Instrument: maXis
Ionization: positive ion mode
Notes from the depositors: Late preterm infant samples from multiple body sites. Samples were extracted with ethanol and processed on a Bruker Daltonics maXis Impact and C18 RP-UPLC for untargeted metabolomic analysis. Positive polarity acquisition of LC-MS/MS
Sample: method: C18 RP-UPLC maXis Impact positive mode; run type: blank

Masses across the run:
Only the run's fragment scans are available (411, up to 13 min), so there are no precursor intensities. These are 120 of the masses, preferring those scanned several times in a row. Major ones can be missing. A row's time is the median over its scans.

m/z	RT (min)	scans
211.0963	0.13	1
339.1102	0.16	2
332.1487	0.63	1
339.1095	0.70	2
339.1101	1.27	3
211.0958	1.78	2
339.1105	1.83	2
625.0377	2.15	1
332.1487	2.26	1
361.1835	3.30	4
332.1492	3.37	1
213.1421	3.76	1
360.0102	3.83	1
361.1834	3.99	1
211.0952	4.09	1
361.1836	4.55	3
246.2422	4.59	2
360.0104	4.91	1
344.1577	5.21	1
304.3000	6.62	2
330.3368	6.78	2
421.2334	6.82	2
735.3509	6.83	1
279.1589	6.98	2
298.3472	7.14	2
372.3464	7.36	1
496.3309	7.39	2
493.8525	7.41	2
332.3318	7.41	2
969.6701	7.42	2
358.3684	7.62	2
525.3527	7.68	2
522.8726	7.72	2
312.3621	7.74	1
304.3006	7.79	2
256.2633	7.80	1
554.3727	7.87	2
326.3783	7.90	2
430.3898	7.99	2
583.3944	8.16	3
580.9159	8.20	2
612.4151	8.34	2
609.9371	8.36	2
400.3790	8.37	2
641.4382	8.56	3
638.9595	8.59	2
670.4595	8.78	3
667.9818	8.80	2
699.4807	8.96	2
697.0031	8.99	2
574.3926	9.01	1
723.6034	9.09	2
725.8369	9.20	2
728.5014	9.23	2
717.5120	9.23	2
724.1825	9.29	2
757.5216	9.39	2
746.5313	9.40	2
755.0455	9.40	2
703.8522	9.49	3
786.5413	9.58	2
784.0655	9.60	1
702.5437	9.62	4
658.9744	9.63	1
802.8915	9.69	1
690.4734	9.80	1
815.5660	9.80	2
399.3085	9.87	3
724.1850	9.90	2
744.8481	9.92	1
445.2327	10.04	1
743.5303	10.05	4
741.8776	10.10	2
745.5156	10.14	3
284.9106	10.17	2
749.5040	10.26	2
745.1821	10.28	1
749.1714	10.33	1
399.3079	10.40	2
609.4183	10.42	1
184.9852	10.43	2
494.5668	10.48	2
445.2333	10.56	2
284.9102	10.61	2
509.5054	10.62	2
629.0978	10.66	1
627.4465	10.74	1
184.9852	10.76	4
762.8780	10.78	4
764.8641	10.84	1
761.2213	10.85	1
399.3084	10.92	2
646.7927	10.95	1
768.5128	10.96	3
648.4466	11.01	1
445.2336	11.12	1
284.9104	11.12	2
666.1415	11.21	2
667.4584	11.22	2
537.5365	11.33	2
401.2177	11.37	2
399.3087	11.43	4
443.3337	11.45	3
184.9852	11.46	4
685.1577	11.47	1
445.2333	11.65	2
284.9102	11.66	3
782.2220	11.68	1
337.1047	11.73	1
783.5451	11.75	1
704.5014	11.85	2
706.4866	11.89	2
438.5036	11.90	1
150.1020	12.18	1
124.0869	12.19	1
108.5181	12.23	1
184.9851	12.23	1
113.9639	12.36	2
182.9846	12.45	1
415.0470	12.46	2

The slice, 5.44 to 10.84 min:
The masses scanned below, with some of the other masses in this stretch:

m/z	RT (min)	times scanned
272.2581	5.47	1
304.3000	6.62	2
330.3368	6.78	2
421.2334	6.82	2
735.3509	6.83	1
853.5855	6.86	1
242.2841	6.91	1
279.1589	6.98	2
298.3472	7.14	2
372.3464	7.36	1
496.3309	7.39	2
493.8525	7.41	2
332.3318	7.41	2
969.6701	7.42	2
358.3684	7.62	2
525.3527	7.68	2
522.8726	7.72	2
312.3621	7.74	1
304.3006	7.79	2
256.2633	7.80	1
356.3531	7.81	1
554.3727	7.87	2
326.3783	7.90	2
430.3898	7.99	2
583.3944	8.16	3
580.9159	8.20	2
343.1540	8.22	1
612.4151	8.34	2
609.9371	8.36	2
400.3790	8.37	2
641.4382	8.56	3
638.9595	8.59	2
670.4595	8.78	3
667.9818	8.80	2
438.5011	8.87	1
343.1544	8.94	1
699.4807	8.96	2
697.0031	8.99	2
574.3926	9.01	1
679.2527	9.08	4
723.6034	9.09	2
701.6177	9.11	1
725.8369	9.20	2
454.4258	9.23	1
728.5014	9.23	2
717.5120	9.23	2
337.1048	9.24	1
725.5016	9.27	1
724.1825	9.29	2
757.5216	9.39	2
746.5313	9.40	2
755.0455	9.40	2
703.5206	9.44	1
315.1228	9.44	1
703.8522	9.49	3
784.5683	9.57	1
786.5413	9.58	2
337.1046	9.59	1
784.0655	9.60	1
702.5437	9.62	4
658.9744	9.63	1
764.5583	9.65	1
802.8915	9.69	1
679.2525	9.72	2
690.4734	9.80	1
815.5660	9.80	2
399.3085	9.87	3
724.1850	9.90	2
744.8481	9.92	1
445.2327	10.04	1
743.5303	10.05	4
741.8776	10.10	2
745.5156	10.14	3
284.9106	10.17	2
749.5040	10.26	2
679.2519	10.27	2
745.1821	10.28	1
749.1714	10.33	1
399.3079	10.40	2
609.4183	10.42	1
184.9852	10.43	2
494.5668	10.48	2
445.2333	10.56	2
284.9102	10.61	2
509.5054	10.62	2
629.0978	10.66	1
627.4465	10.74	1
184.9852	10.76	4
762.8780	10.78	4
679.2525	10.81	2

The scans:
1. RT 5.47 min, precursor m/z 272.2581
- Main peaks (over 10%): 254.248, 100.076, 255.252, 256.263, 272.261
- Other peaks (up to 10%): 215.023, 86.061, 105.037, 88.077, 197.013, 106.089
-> C16H34NO2+; most likely C16H33NO2 as [M+H]+. No structure assigned. (p = 0.79).
Assigned peaks: m/z 272.261 C16H34NO2+ precursor; m/z 254.248 C16H32NO+ loss of H2O; m/z 100.076 C5H10NO+; m/z 88.077 C4H10NO+; m/z 86.061 C4H8NO+
Candidates for C16H33NO2 [M+H]+, with the chance of each: CCCCCCCCCCCCN1CCOC(O)C1 (in silico) 0.11; something else 0.89

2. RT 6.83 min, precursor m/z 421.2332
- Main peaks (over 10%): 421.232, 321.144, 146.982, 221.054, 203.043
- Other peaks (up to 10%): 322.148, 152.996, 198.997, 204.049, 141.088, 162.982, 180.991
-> Ion formula C18H39NaO7P+; adduct and structure open. (p = 1.00). Class: Organic phosphoric acids and derivatives.
Assigned peaks: m/z 421.232 C18H39NaO7P+ precursor; m/z 321.144 C12H27NaO6P+; m/z 203.043 C6H13NaO4P+; m/z 146.982 C2H5NaO4P+; m/z 141.088 C6H14NaO2+

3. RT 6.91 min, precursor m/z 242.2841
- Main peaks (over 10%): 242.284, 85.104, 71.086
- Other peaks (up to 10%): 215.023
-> Ion formula C16H36N+; adduct and structure open.

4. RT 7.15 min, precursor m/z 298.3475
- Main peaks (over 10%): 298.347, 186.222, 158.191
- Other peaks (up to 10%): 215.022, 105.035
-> Ion formula C20H44N+; adduct and structure open. (p = 1.00). Class: Organonitrogen compounds.
Assigned peaks: m/z 298.347 C20H44N+ precursor; m/z 186.222 C12H28N+; m/z 158.191 C10H24N+

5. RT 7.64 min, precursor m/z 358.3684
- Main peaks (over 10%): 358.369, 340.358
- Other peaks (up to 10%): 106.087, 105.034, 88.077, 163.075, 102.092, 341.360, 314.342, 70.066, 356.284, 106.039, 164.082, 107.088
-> Ion formula C22H48NO2+; adduct and structure open. (p = 0.96).
Assigned peaks: m/z 358.369 C22H48NO2+ precursor; m/z 340.358 C22H46NO+ loss of H2O; m/z 314.342 C20H44NO+ loss of C2H4O

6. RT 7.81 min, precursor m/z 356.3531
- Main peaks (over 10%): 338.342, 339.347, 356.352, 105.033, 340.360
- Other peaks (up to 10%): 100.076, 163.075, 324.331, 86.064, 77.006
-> C22H46NO2+; most likely C22H45NO2 as [M+H]+. No structure assigned. (p = 0.93).
Assigned peaks: m/z 356.352 C22H46NO2+ precursor; m/z 338.342 C22H44NO+ loss of H2O; m/z 100.076 C5H10NO+

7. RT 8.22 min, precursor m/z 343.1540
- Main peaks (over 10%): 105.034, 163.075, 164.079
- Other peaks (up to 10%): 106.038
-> [M+H]+ of C20H22O5; best candidate, uncertain: Di(propylene glycol) dibenzoate, CC(COCC(C)OC(=O)c1ccccc1)OC(=O)c1ccccc1. (p = 0.61). Class: Benzene and substituted derivatives.
Assigned peaks: m/z 163.075 C10H11O2+; m/z 105.034 C7H5O+
Candidates for C20H22O5 [M+H]+, with the chance of each: Di(propylene glycol) dibenzoate, CC(COCC(C)OC(=O)c1ccccc1)OC(=O)c1ccccc1 0.61; 2-(2-benzoyloxypropoxy)propyl benzoate, CC(COC(=O)c1ccccc1)OCC(C)OC(=O)c1ccccc1 0.11; 3-(3-benzoyloxypropoxy)propyl benzoate, O=C(OCCCOCCCOC(=O)c1ccccc1)c1ccccc1 0.10; 2-(1-benzoyloxypropan-2-yloxy)propyl benzoate, CC(COC(=O)c1ccccc1)OC(C)COC(=O)c1ccccc1 0.09; something else 0.09

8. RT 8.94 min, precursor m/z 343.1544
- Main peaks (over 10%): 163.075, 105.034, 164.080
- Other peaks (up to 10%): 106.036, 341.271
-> [M+H]+ of C20H22O5; best candidate, uncertain: Di(propylene glycol) dibenzoate, CC(COCC(C)OC(=O)c1ccccc1)OC(=O)c1ccccc1. (p = 0.61).
Assigned peaks: m/z 163.075 C10H11O2+; m/z 105.034 C7H5O+
Candidates for C20H22O5 [M+H]+, with the chance of each: Di(propylene glycol) dibenzoate, CC(COCC(C)OC(=O)c1ccccc1)OC(=O)c1ccccc1 0.61; 2-(2-benzoyloxypropoxy)propyl benzoate, CC(COC(=O)c1ccccc1)OCC(C)OC(=O)c1ccccc1 0.11; 3-(3-benzoyloxypropoxy)propyl benzoate, O=C(OCCCOCCCOC(=O)c1ccccc1)c1ccccc1 0.10; 2-(1-benzoyloxypropan-2-yloxy)propyl benzoate, CC(COC(=O)c1ccccc1)OC(C)COC(=O)c1ccccc1 0.09; something else 0.09

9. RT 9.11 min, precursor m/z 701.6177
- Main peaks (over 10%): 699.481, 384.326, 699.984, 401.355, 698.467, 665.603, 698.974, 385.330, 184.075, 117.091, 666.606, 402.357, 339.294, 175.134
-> Ion formula probably C44H81N2O4+. (p = 0.64).
Assigned peaks: m/z 665.603 C44H77N2O2+ loss of 2 H2O; m/z 401.355 C26H45N2O+; m/z 384.326 C26H42NO+; m/z 184.075 C12H10NO+; m/z 175.134 C9H19O3+; m/z 117.091 C6H13O2+

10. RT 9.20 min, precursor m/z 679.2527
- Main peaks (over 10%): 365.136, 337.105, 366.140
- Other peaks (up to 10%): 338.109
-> Candidate ion formulas, none certain: C40H39O10+, score 0.18. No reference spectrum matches.

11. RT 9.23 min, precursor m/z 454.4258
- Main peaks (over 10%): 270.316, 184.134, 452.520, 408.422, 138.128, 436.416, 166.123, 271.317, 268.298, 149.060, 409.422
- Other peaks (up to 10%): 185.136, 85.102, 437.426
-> Tentatively 10-(octadecylamino)-10-oxodecanoic acid, CCCCCCCCCCCCCCCCCCNC(=O)CCCCCCCCC(=O)O or a related isomer (C28H55NO3, [M+H]+). (p = 0.66).
Assigned peaks: m/z 436.416 C28H54NO2+ loss of H2O; m/z 408.422 C27H54NO+ loss of CH2O2; m/z 270.316 C18H40N+; m/z 268.298 C18H38N+; m/z 184.134 C10H18NO2+; m/z 166.123 C10H16NO+; m/z 138.128 C9H16N+; m/z 85.102 C6H13+

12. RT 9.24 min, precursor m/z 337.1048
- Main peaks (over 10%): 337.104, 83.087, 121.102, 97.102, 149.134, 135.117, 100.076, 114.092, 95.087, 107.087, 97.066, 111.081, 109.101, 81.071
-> Ion formula probably C18H18NaO5+. A better scan would help confirm this.

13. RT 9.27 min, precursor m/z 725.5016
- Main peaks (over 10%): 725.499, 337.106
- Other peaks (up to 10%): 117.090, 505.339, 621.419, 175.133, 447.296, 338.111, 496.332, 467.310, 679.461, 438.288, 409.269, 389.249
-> Precursor loses C2H6O to 679.461. Formula: undetermined. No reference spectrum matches.

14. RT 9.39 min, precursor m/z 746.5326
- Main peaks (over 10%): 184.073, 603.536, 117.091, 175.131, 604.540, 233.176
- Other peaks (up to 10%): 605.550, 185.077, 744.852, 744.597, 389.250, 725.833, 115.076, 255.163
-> Candidate ion formulas, none certain: C40H77NO9P+, score 0.39. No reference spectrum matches.

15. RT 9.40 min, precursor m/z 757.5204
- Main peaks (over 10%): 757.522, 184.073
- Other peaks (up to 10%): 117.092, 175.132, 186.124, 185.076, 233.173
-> Ion formula probably C42H75N2NaO6P+. Another ion of the same compound would help confirm this. (p = 0.78).
Assigned peaks: m/z 757.522 C42H75N2NaO6P+ precursor; m/z 186.124 C11H17NNa+; m/z 175.132 C9H19O3+; m/z 117.092 C6H13O2+

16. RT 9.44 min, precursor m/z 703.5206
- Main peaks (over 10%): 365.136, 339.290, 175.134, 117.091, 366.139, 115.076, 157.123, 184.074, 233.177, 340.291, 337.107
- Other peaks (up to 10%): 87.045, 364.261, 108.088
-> Fragments with one fitting formula: 87.045 C4H7O2+. Formula: undetermined. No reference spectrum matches.

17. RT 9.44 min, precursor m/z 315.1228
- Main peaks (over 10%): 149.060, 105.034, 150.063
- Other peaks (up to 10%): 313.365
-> [M+H]+ of C18H18O5; probably Diethylene glycol dibenzoate, O=C(OCCOCCOC(=O)c1ccccc1)c1ccccc1 or a near isomer. (p = 0.89).
Assigned peaks: m/z 149.060 C9H9O2+; m/z 105.034 C7H5O+
Candidates for C18H18O5 [M+H]+, with the chance of each: Diethylene glycol dibenzoate, O=C(OCCOCCOC(=O)c1ccccc1)c1ccccc1 0.42; something else 0.58

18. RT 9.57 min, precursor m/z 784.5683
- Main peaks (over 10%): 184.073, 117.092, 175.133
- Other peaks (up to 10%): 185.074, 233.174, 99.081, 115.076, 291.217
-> Tentatively arachidonoyl monothiophosphatidylcholine, CCCCCC=CCC=CCC=CCC=CCCCC(=O)SC(COCCCCCCCCCCCCCCCC)COP(=O)(O)OCC[N+](C)(C)C or a related isomer (C44H83NO6PS, [M]+). A better scan would help confirm this. (p = 0.62).
Assigned peaks: m/z 184.073 C5H15NO4P+; m/z 175.133 C9H19O3+; m/z 117.092 C6H13O2+; m/z 115.076 C6H11O2+; m/z 99.081 C6H11O+
Candidates for C44H83NO6PS [M]+, with the chance of each: arachidonoyl monothiophosphatidylcholine, CCCCCC=CCC=CCC=CCC=CCCCC(=O)SC(COCCCCCCCCCCCCCCCC)COP(=O)(O)OCC[N+](C)(C)C 0.31; something else 0.69

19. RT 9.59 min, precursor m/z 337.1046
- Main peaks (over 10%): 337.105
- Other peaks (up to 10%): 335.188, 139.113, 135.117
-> Ion formula probably C18H18NaO5+. A better scan would help confirm this.

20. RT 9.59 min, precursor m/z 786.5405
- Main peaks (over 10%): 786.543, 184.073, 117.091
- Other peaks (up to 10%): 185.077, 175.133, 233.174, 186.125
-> Ion formula probably C44H78NNaO7P+. Another ion of the same compound would help confirm this. (p = 0.77).
Assigned peaks: m/z 786.543 C44H78NNaO7P+ precursor; m/z 233.174 C12H25O4+; m/z 186.125 C11H17NNa+; m/z 175.133 C9H19O3+; m/z 117.091 C6H13O2+

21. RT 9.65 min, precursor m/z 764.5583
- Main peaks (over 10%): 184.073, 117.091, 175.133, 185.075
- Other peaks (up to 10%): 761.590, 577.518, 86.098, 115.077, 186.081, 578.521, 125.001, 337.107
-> [M+H]+ of PC O-36:6, C44H78NO7P (rule-based lipid annotation). Sum composition; the individual chains are not resolved.
Assigned peaks: m/z 184.073 C5H15NO4P+; m/z 175.133 C9H19O3+; m/z 125.001 C2H6O4P+; m/z 117.091 C6H13O2+; m/z 115.077 C6H11O2+; m/z 86.098 C5H12N+

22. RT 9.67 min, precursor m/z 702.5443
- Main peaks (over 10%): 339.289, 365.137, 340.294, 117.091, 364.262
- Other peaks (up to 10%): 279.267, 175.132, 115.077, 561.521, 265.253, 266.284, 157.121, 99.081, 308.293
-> Probably PE O-34:2, C39H76NO7P, as [M+H]+. (p = 0.82).
Assigned peaks: m/z 339.289 C21H39O3+; m/z 308.293 C20H38NO+; m/z 279.267 C19H35O+; m/z 266.284 C18H36N+; m/z 265.253 C18H33O+; m/z 175.132 C9H19O3+; m/z 157.121 C9H17O2+; m/z 117.091 C6H13O2+; m/z 115.077 C6H11O2+; m/z 99.081 C6H11O+

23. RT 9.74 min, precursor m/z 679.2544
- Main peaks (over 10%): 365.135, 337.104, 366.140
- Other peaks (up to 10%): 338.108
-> Candidate ion formulas, none certain: C40H39O10+, score 0.14. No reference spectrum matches.

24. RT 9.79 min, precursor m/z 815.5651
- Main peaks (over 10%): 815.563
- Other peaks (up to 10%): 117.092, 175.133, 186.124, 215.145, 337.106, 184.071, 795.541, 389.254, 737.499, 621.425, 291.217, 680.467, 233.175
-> Ion formula probably C46H81NaO8P+. Another ion of the same compound would help confirm this. (p = 0.63).
Assigned peaks: m/z 815.563 C46H81NaO8P+ precursor; m/z 291.217 C15H31O5+; m/z 233.175 C12H25O4+; m/z 215.145 C15H19O+; m/z 175.133 C9H19O3+; m/z 117.092 C6H13O2+

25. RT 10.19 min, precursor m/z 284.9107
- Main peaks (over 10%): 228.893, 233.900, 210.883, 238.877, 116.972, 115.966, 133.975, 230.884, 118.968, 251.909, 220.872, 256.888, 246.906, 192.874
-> Reads as inorganic or metal-containing ion. (p = 0.80)

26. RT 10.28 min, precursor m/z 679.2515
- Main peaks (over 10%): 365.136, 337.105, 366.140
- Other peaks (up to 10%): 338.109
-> Candidate ion formulas, none certain: C40H39O10+, score 0.11. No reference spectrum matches.

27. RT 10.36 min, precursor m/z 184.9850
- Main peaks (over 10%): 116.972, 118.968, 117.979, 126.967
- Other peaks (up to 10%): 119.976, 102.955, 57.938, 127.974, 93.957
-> Reads as inorganic or metal-containing ion. (p = 0.80)

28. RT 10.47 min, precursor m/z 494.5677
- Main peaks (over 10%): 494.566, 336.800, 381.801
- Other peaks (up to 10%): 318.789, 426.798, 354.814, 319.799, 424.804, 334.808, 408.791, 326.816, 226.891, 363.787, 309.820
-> Reads as inorganic or metal-containing ion. (p = 0.80)

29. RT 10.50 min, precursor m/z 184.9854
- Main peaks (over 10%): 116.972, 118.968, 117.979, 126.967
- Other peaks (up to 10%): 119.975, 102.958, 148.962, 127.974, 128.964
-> Reads as inorganic or metal-containing ion. (p = 0.80)

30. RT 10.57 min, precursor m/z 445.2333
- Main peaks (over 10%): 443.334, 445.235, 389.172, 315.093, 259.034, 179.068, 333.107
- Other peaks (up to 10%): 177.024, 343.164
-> Ion formula probably C20H39NaO7P+.

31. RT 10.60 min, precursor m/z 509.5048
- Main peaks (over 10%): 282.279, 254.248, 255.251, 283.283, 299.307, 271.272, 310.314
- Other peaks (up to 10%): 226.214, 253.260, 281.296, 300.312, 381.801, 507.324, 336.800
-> C32H65N2O2+; most likely C32H64N2O2 as [M+H]+. No structure assigned. (p = 0.95). Class: Fatty Acyls.
Assigned peaks: m/z 310.314 C20H40NO+; m/z 299.307 C18H39N2O+; m/z 282.279 C18H36NO+; m/z 281.296 C18H37N2+; m/z 271.272 C16H35N2O+; m/z 254.248 C16H32NO+
Candidates for C32H64N2O2 [M+H]+, with the chance of each: N-[2-(tetradecanoylamino)ethyl]hexadecanamide, CCCCCCCCCCCCCCCC(=O)NCCNC(=O)CCCCCCCCCCCCC 0.50; something else 0.50

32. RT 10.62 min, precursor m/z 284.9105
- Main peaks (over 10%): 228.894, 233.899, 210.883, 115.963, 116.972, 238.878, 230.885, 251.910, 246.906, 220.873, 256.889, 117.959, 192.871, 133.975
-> Reads as inorganic or metal-containing ion. (p = 0.80)

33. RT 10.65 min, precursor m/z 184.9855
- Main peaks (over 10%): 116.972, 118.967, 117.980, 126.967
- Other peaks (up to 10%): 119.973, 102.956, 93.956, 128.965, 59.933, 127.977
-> Reads as inorganic or metal-containing ion. (p = 0.80)

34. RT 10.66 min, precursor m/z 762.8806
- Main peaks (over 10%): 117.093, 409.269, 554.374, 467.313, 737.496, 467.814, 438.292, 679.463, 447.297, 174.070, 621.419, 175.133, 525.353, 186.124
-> Fragments with one fitting formula: 117.093 C6H13O2+. Formula: undetermined. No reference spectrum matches.

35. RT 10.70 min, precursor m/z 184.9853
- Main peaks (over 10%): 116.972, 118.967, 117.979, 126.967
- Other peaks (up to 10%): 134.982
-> Reads as inorganic or metal-containing ion. (p = 0.80)

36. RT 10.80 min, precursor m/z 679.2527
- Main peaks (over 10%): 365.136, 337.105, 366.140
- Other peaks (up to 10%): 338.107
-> Candidate ion formulas, none certain: C40H39O10+, score 0.18. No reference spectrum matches.

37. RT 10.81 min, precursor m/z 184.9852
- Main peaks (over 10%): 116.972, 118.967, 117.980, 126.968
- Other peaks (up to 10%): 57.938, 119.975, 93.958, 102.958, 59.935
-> Reads as inorganic or metal-containing ion. (p = 0.80)

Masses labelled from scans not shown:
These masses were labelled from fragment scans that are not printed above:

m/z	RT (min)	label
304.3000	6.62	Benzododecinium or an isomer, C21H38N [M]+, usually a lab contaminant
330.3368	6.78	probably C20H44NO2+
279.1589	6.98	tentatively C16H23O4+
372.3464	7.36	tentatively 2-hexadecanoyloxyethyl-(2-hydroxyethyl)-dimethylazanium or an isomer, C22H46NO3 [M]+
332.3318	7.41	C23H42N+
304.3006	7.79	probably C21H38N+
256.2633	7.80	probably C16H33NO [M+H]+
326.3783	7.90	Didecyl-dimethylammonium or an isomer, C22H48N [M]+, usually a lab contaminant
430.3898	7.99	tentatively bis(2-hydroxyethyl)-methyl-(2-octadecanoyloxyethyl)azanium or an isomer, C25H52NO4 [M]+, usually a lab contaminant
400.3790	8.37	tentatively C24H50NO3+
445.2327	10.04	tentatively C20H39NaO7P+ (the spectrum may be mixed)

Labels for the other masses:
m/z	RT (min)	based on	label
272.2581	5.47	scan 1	probably C16H33NO2 [M+H]+
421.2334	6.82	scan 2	C18H39NaO7P+
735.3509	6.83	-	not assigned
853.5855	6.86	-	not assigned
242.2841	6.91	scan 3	probably C16H36N+
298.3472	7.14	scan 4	C20H44N+
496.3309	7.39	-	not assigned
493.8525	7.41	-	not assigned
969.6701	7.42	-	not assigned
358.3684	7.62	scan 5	C22H48NO2+
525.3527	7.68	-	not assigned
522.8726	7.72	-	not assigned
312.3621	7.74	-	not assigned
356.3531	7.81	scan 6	probably C22H45NO2 [M+H]+
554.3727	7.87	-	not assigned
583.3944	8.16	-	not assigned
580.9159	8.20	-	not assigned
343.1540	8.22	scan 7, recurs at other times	tentatively Di(propylene glycol) dibenzoate, C20H22O5 [M+H]+, usually a lab contaminant (perhaps background, or a peak's tail)
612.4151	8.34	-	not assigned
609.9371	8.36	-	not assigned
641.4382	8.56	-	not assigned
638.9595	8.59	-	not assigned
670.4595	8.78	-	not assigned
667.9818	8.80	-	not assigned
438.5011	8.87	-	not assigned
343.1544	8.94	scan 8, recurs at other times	tentatively Di(propylene glycol) dibenzoate, C20H22O5 [M+H]+, usually a lab contaminant (perhaps background, or a peak's tail)
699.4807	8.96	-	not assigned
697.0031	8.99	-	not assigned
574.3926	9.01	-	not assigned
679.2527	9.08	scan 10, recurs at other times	not assigned (perhaps background, or a peak's tail)
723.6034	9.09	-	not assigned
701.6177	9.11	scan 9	tentatively C44H81N2O4+
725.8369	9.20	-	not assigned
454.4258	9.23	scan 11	tentatively 10-(octadecylamino)-10-oxodecanoic acid or an isomer, C28H55NO3 [M+H]+, usually a lab contaminant
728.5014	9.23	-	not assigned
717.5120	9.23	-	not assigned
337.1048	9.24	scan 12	tentatively C18H18NaO5+
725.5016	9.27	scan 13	not assigned
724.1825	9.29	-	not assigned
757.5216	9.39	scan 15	tentatively C42H75N2NaO6P+
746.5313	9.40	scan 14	not assigned
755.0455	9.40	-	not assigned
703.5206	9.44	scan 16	not assigned
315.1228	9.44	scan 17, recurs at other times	likely Diethylene glycol dibenzoate or an isomer, C18H18O5 [M+H]+, usually a lab contaminant (perhaps background, or a peak's tail)
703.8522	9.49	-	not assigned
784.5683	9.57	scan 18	tentatively arachidonoyl monothiophosphatidylcholine or an isomer, C44H83NO6PS [M]+
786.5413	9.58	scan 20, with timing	probably [M+Na]+ of the molecule that gives 764.5583 (PC O-36:6)
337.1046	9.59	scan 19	tentatively C18H18NaO5+
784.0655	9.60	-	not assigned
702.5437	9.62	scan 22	likely PE O-34:2, C39H76NO7P [M+H]+
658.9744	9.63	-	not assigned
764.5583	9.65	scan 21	PC O-36:6, C44H78NO7P [M+H]+
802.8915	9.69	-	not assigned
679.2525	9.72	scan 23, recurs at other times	not assigned (perhaps background, or a peak's tail)
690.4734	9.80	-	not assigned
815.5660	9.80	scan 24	tentatively C46H81NaO8P+
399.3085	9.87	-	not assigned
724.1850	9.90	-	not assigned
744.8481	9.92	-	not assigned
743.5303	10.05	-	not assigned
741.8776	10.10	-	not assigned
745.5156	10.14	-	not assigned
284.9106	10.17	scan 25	probably an inorganic or metal-containing ion
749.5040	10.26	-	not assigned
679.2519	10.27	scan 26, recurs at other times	not assigned (perhaps background, or a peak's tail)
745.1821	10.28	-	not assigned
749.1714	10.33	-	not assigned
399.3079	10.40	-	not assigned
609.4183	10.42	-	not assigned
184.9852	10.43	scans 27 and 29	probably an inorganic or metal-containing ion
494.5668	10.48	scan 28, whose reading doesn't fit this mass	not assigned
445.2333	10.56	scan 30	tentatively C20H39NaO7P+
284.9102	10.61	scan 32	probably an inorganic or metal-containing ion
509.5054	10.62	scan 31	probably C32H64N2O2 [M+H]+
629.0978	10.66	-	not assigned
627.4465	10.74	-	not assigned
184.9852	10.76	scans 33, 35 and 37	probably an inorganic or metal-containing ion
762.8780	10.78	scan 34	not assigned
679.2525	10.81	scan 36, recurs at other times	not assigned (perhaps background, or a peak's tail)

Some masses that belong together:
- At 9.65 min, 2 masses probably come from one molecule, PC O-36:6 (C44H78NO7P): 764.5583 [M+H]+ and 786.5413 [M+Na]+.